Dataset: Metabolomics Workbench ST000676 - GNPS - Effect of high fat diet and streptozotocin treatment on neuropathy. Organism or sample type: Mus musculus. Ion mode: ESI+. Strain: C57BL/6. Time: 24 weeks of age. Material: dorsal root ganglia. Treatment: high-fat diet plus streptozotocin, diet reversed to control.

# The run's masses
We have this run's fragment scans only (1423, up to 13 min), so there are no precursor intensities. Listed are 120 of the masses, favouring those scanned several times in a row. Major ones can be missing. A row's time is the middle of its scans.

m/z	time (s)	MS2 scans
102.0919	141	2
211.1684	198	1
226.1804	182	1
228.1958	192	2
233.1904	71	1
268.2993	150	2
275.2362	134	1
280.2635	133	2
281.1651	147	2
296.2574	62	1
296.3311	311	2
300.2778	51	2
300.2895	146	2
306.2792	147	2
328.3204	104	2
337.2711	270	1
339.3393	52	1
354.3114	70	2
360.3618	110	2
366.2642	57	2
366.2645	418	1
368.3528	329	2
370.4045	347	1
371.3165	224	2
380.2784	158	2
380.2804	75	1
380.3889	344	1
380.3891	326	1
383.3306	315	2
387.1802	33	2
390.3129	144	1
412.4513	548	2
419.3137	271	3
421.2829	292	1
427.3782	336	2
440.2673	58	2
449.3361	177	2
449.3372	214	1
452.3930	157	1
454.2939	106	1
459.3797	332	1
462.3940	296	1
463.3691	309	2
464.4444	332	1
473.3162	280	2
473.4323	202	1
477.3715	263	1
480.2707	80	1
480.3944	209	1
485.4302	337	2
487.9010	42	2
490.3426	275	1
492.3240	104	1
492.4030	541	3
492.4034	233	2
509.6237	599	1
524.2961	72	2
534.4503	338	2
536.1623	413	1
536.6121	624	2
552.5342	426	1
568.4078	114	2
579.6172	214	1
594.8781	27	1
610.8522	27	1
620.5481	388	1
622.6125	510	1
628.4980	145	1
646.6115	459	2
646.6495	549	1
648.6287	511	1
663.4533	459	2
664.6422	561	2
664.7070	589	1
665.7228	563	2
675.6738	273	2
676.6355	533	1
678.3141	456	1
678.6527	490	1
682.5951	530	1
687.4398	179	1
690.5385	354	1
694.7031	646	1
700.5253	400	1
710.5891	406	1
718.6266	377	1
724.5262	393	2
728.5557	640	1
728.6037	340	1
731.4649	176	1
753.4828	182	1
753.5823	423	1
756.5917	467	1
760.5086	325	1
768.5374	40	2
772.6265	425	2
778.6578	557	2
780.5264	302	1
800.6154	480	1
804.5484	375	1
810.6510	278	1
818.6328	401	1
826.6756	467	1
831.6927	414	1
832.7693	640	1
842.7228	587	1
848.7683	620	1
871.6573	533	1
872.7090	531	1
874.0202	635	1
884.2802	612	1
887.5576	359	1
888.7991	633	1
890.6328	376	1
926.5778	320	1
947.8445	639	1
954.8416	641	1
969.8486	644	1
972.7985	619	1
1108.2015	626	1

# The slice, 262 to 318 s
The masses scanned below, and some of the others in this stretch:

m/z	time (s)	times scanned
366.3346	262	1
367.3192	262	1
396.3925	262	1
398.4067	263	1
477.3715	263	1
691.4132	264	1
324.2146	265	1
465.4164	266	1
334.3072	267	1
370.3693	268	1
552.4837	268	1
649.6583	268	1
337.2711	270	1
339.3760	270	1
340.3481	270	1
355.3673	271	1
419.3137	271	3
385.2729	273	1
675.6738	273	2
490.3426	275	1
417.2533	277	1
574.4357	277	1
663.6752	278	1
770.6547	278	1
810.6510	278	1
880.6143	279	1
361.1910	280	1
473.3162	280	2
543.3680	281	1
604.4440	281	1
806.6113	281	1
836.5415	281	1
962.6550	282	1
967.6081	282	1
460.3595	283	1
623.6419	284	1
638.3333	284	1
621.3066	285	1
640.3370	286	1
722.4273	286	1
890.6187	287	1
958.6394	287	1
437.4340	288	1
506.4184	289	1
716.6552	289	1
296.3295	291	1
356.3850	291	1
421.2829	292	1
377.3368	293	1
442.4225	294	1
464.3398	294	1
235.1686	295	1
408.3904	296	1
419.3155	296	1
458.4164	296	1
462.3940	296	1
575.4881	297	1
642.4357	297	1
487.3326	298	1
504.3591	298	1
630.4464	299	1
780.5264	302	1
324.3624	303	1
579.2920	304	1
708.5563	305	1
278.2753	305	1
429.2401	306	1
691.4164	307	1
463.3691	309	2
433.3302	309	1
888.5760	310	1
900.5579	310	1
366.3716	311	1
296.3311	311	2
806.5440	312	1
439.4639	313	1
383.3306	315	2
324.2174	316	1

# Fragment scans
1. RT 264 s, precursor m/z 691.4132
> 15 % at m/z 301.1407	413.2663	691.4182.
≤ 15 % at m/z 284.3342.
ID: Tentative composition C40H60NaO8+. A better scan would help confirm this. (p = 0.85).
Peak formulas, by exact mass: 691.4182 C40H60NaO8+ precursor; 413.2663 C24H38NaO4+; 301.1407 C16H22NaO4+

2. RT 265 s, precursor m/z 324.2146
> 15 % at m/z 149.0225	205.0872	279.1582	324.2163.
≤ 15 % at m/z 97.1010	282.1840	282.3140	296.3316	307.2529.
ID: Tentative composition C18H30NO4+. A better scan would help confirm this.

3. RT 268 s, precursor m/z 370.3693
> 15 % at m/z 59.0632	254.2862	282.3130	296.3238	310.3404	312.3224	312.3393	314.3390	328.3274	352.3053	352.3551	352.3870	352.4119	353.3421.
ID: No confident formula. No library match.

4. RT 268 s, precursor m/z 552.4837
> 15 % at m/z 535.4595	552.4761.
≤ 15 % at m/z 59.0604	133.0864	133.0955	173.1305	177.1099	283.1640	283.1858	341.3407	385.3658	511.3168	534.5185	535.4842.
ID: Mass differences fit NH3 to 535.4595. Low-mass fragments fit 133.0864 C6H13O3+. No confident formula. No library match.

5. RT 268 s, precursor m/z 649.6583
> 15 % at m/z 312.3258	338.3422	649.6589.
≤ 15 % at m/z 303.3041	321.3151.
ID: Tentative composition C42H85N2O2+. (p = 0.62).
Peak formulas, by exact mass: 649.6589 C42H85N2O2+ precursor; 338.3422 C22H44NO+; 321.3151 C22H41O+; 312.3258 C20H42NO+

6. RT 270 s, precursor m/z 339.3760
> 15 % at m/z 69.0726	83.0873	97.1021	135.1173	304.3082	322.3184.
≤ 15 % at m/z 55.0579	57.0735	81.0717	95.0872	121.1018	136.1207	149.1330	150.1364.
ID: Low-mass fragments fit 135.1173 C10H15+, 121.1018 C9H13+, 97.1021 C7H13+. No confident formula. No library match.

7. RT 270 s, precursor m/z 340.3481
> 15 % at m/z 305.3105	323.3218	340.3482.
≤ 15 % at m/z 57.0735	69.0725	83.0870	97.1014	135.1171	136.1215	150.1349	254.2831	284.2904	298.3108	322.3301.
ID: Mass differences fit NH3 to 323.3218. Low-mass fragments fit 135.1171 C10H15+, 97.1014 C7H13+. No confident formula. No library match.

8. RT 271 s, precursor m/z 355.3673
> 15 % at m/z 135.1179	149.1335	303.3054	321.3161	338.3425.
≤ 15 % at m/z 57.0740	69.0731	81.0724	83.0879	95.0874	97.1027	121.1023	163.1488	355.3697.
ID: Tentative composition C22H47N2O+. Much of the strong signal is not assigned to this ion.

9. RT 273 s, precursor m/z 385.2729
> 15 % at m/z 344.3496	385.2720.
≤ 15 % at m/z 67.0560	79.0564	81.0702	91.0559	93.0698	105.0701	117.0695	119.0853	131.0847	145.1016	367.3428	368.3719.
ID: Low-mass fragments fit 117.0695 C9H9+, 93.0698 C7H9+. No confident formula. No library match.

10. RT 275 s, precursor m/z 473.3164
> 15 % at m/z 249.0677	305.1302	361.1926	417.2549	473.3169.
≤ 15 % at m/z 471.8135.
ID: Tentative composition C29H46O3P+. (p = 0.72). Class: Benzene and substituted derivatives.
Peak formulas, by exact mass: 473.3169 C29H46O3P+ precursor; 417.2549 C25H38O3P+ loss of C4H8; 361.1926 C21H30O3P+; 305.1302 C17H22O3P+; 249.0677 C13H14O3P+

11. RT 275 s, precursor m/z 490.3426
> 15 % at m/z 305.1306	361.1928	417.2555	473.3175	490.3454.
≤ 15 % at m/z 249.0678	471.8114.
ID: Tentative composition C29H49NO3P+. (p = 0.78). Class: Benzene and substituted derivatives.
Peak formulas, by exact mass: 490.3454 C29H49NO3P+ precursor; 473.3175 C29H46O3P+ loss of NH3; 417.2555 C25H38O3P+ loss of C4H11N; 361.1928 C21H30O3P+; 305.1306 C17H22O3P+; 249.0678 C13H14O3P+

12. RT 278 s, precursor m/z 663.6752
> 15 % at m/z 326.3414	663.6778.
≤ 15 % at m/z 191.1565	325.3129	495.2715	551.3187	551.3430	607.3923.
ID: Candidate ion formulas, none certain: C43H87N2O2+, score 0.46. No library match.

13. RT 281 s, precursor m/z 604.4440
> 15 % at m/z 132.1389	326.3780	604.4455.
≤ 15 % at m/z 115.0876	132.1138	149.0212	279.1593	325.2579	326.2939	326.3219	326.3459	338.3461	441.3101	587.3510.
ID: Low-mass fragments fit 132.1389 C7H18NO+, 132.1138 C5H14N3O+, 115.0876 C5H11N2O+. No confident formula. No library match.

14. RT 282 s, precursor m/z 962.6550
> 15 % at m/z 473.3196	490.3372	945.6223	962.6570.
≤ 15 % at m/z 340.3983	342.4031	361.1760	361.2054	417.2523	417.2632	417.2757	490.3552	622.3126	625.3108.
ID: Tentative composition C58H94NO6P2+. (p = 0.72). Class: Benzene and substituted derivatives. Another ion of the same compound would help confirm this.
Peak formulas, by exact mass: 962.6570 C58H94NO6P2+ precursor; 361.2054 C18H35O3P2+

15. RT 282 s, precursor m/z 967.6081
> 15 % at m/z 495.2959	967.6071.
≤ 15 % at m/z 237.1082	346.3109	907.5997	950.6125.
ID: Tentative composition C58H90NaO6P2+. (p = 0.74). Class: Benzene and substituted derivatives. Another ion of the same compound would help confirm this.
Peak formulas, by exact mass: 967.6071 C58H90NaO6P2+ precursor; 950.6125 C58H89NaO5P2+•

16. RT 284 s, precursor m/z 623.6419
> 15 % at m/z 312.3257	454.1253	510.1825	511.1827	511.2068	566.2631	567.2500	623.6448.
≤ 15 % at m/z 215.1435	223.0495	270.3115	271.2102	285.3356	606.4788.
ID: Tentative composition C40H83N2O2+. A better scan would help confirm this.

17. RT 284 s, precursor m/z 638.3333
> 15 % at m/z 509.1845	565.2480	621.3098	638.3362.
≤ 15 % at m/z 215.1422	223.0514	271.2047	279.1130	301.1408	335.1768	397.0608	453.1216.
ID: Tentative composition C33H54NO7P2+. (p = 0.59).
Peak formulas, by exact mass: 638.3362 C33H54NO7P2+ precursor; 621.3098 C33H51O7P2+ loss of NH3; 565.2480 C29H43O7P2+ loss of C4H11N; 509.1845 C25H35O7P2+; 453.1216 C21H27O7P2+
Possible structures for C33H50O7P2 [M+NH4]+ (probability): CC(C)(C)c1ccc(OP2OCC3(CO2)COP(=O)(Oc2ccc(C(C)(C)C)cc2C(C)(C)C)OC3)c(C(C)(C)C)c1 0.39; none of these 0.61

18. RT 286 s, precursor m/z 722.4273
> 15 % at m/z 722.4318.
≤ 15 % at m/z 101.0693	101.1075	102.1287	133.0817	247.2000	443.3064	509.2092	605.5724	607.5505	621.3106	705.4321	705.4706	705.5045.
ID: Low-mass fragments fit 102.1287 C6H16N+, 101.1075 C5H13N2+. No confident formula. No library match.

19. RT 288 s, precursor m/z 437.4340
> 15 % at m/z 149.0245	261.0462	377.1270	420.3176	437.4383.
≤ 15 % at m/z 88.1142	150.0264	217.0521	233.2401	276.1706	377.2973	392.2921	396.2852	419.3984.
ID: Tentative composition C29H57O2+. Another ion of the same compound would help confirm this.

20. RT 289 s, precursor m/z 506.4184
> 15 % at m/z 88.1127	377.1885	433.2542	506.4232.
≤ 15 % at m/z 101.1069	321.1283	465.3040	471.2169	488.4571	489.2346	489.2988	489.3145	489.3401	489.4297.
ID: Low-mass fragments fit 101.1069 C5H13N2+, 88.1127 C5H14N+. No confident formula. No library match.

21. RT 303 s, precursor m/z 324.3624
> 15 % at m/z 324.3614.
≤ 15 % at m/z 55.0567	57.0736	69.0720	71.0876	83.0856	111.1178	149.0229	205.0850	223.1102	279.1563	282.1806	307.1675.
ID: Tentative composition C22H46N+. The call may need more than this one scan.

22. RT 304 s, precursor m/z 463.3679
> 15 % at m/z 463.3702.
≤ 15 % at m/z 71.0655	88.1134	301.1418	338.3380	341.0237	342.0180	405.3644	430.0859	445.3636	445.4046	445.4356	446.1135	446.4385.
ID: No confident formula. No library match.

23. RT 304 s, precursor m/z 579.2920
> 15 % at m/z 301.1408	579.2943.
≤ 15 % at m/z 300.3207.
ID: Tentative composition C32H44NaO8+. (p = 0.90).
Peak formulas, by exact mass: 579.2943 C32H44NaO8+ precursor; 301.1408 C16H22NaO4+

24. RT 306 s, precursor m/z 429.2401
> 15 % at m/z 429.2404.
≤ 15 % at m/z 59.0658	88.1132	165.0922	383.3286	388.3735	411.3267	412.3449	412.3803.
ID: Tentative composition C24H38KO4+. Another ion of the same compound would help confirm this.

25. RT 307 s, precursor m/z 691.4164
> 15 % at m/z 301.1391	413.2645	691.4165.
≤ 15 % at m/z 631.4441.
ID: Ion formula C40H60NaO8+; adduct and structure open. A better scan would help confirm this.

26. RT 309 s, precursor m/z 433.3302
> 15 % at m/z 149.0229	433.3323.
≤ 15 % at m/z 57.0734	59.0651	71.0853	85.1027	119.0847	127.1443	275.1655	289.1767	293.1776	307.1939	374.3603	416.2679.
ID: Ion formula C27H45O4+; adduct and structure open. A better scan would help confirm this.

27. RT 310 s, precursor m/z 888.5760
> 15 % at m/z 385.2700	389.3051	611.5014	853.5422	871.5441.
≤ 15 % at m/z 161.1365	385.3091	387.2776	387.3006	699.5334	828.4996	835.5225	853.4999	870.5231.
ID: Tentative composition C50H83NO10P+.
Peak formulas, by exact mass: 853.5422 C50H78O9P+ loss of H2O + NH3; 611.5014 C33H72O7P+; 389.3051 C25H41O3+

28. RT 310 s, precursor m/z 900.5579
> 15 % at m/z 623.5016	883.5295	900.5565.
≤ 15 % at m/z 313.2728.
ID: C47H83NO13P+; most likely C47H79O13P as [M+NH4]+. No structure assigned. (p = 0.90) Class: Glycerophospholipids.

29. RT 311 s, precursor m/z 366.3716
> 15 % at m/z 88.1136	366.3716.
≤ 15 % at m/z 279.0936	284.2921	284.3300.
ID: Tentative composition C24H48NO+. A better scan would help confirm this. Much of the strong signal is not assigned to this ion.

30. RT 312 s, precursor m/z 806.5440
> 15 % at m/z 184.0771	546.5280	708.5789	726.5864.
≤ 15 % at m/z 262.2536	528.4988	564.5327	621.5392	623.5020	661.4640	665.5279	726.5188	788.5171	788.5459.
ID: A weak lead: SHexCer 36:2;O2, C42H79NO11S, [M+H]+. (p = 0.59).
Peak formulas, by exact mass: 726.5864 C42H80NO8+ loss of SO3; 708.5789 C42H78NO7+ loss of H2O4S; 546.5280 C36H68NO2+; 528.4988 C32H66NO4+; 262.2536 C18H32N+; 184.0771 C12H10NO+

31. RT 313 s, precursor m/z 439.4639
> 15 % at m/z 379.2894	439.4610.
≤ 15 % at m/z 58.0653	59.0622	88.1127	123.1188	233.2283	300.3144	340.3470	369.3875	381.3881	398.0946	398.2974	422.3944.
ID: Tentative composition C28H59N2O+. A better scan would help confirm this.

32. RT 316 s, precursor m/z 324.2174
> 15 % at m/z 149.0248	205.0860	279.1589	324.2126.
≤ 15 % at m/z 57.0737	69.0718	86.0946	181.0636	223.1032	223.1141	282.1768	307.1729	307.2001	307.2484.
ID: Tentative composition C18H30NO4+. A better scan would help confirm this.

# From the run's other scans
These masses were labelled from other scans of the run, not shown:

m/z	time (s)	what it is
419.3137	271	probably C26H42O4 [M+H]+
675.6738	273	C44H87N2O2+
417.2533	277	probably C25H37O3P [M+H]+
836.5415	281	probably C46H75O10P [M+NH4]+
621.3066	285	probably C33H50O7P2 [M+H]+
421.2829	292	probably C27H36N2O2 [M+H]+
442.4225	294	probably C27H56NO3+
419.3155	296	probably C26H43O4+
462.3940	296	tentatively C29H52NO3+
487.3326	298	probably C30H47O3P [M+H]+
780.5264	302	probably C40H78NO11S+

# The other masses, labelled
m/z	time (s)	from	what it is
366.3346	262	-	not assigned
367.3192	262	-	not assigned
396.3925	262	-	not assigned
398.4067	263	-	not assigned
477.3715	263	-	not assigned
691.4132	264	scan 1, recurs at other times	tentatively C40H60NaO8+ (perhaps background, or a peak's tail)
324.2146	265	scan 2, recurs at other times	tentatively C18H30NO4+ (perhaps background, or a peak's tail)
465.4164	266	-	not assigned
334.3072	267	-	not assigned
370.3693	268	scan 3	not assigned
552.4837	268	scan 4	not assigned
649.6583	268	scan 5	tentatively C42H85N2O2+
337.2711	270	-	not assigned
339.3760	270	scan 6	not assigned
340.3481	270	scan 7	not assigned
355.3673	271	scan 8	tentatively C22H47N2O+ (the spectrum may be mixed)
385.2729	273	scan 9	not assigned
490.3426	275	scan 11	tentatively C29H49NO3P+
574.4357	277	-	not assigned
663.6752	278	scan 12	not assigned
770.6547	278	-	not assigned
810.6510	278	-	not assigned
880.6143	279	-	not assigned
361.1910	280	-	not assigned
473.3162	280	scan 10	tentatively C29H46O3P+
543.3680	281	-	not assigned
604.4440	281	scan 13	not assigned
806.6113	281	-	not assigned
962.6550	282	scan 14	tentatively C58H94NO6P2+
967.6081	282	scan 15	tentatively C58H90NaO6P2+
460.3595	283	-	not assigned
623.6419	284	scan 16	tentatively C40H83N2O2+
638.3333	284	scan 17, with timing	probably [M+NH4]+ of the molecule that gives 621.3066 (C33H50O7P2)
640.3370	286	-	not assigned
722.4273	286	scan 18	not assigned
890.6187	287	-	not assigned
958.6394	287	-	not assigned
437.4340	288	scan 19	tentatively C29H57O2+
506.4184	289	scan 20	not assigned
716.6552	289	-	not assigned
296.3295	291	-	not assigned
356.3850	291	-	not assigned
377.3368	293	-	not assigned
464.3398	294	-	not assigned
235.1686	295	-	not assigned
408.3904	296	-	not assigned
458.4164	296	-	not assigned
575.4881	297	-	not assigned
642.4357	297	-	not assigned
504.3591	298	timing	probably [M+NH4]+ of the molecule that gives 487.3326 (C30H47O3P)
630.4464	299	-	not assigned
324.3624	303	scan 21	tentatively C22H46N+
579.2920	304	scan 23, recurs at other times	tentatively C32H44NaO8+ (perhaps background, or a peak's tail)
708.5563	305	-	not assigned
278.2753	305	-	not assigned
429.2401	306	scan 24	tentatively C24H38KO4+
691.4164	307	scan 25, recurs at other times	probably C40H60NaO8+ (perhaps background, or a peak's tail)
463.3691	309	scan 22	not assigned
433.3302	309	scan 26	probably C27H45O4+
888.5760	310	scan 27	tentatively C50H83NO10P+
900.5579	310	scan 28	probably C47H79O13P [M+NH4]+
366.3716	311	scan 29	tentatively C24H48NO+ (the spectrum may be mixed)
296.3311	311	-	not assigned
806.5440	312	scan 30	tentatively SHexCer 36:2;O2, C42H79NO11S [M+H]+
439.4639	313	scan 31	tentatively C28H59N2O+
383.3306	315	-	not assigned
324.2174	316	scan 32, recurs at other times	tentatively C18H30NO4+ (perhaps background, or a peak's tail)

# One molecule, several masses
- At 285 s, 2 masses probably come from one molecule, C33H50O7P2: 621.3066 [M+H]+ and 638.3333 [M+NH4]+.
- At 298 s, 2 masses probably come from one molecule, C30H47O3P: 487.3326 [M+H]+ and 504.3591 [M+NH4]+.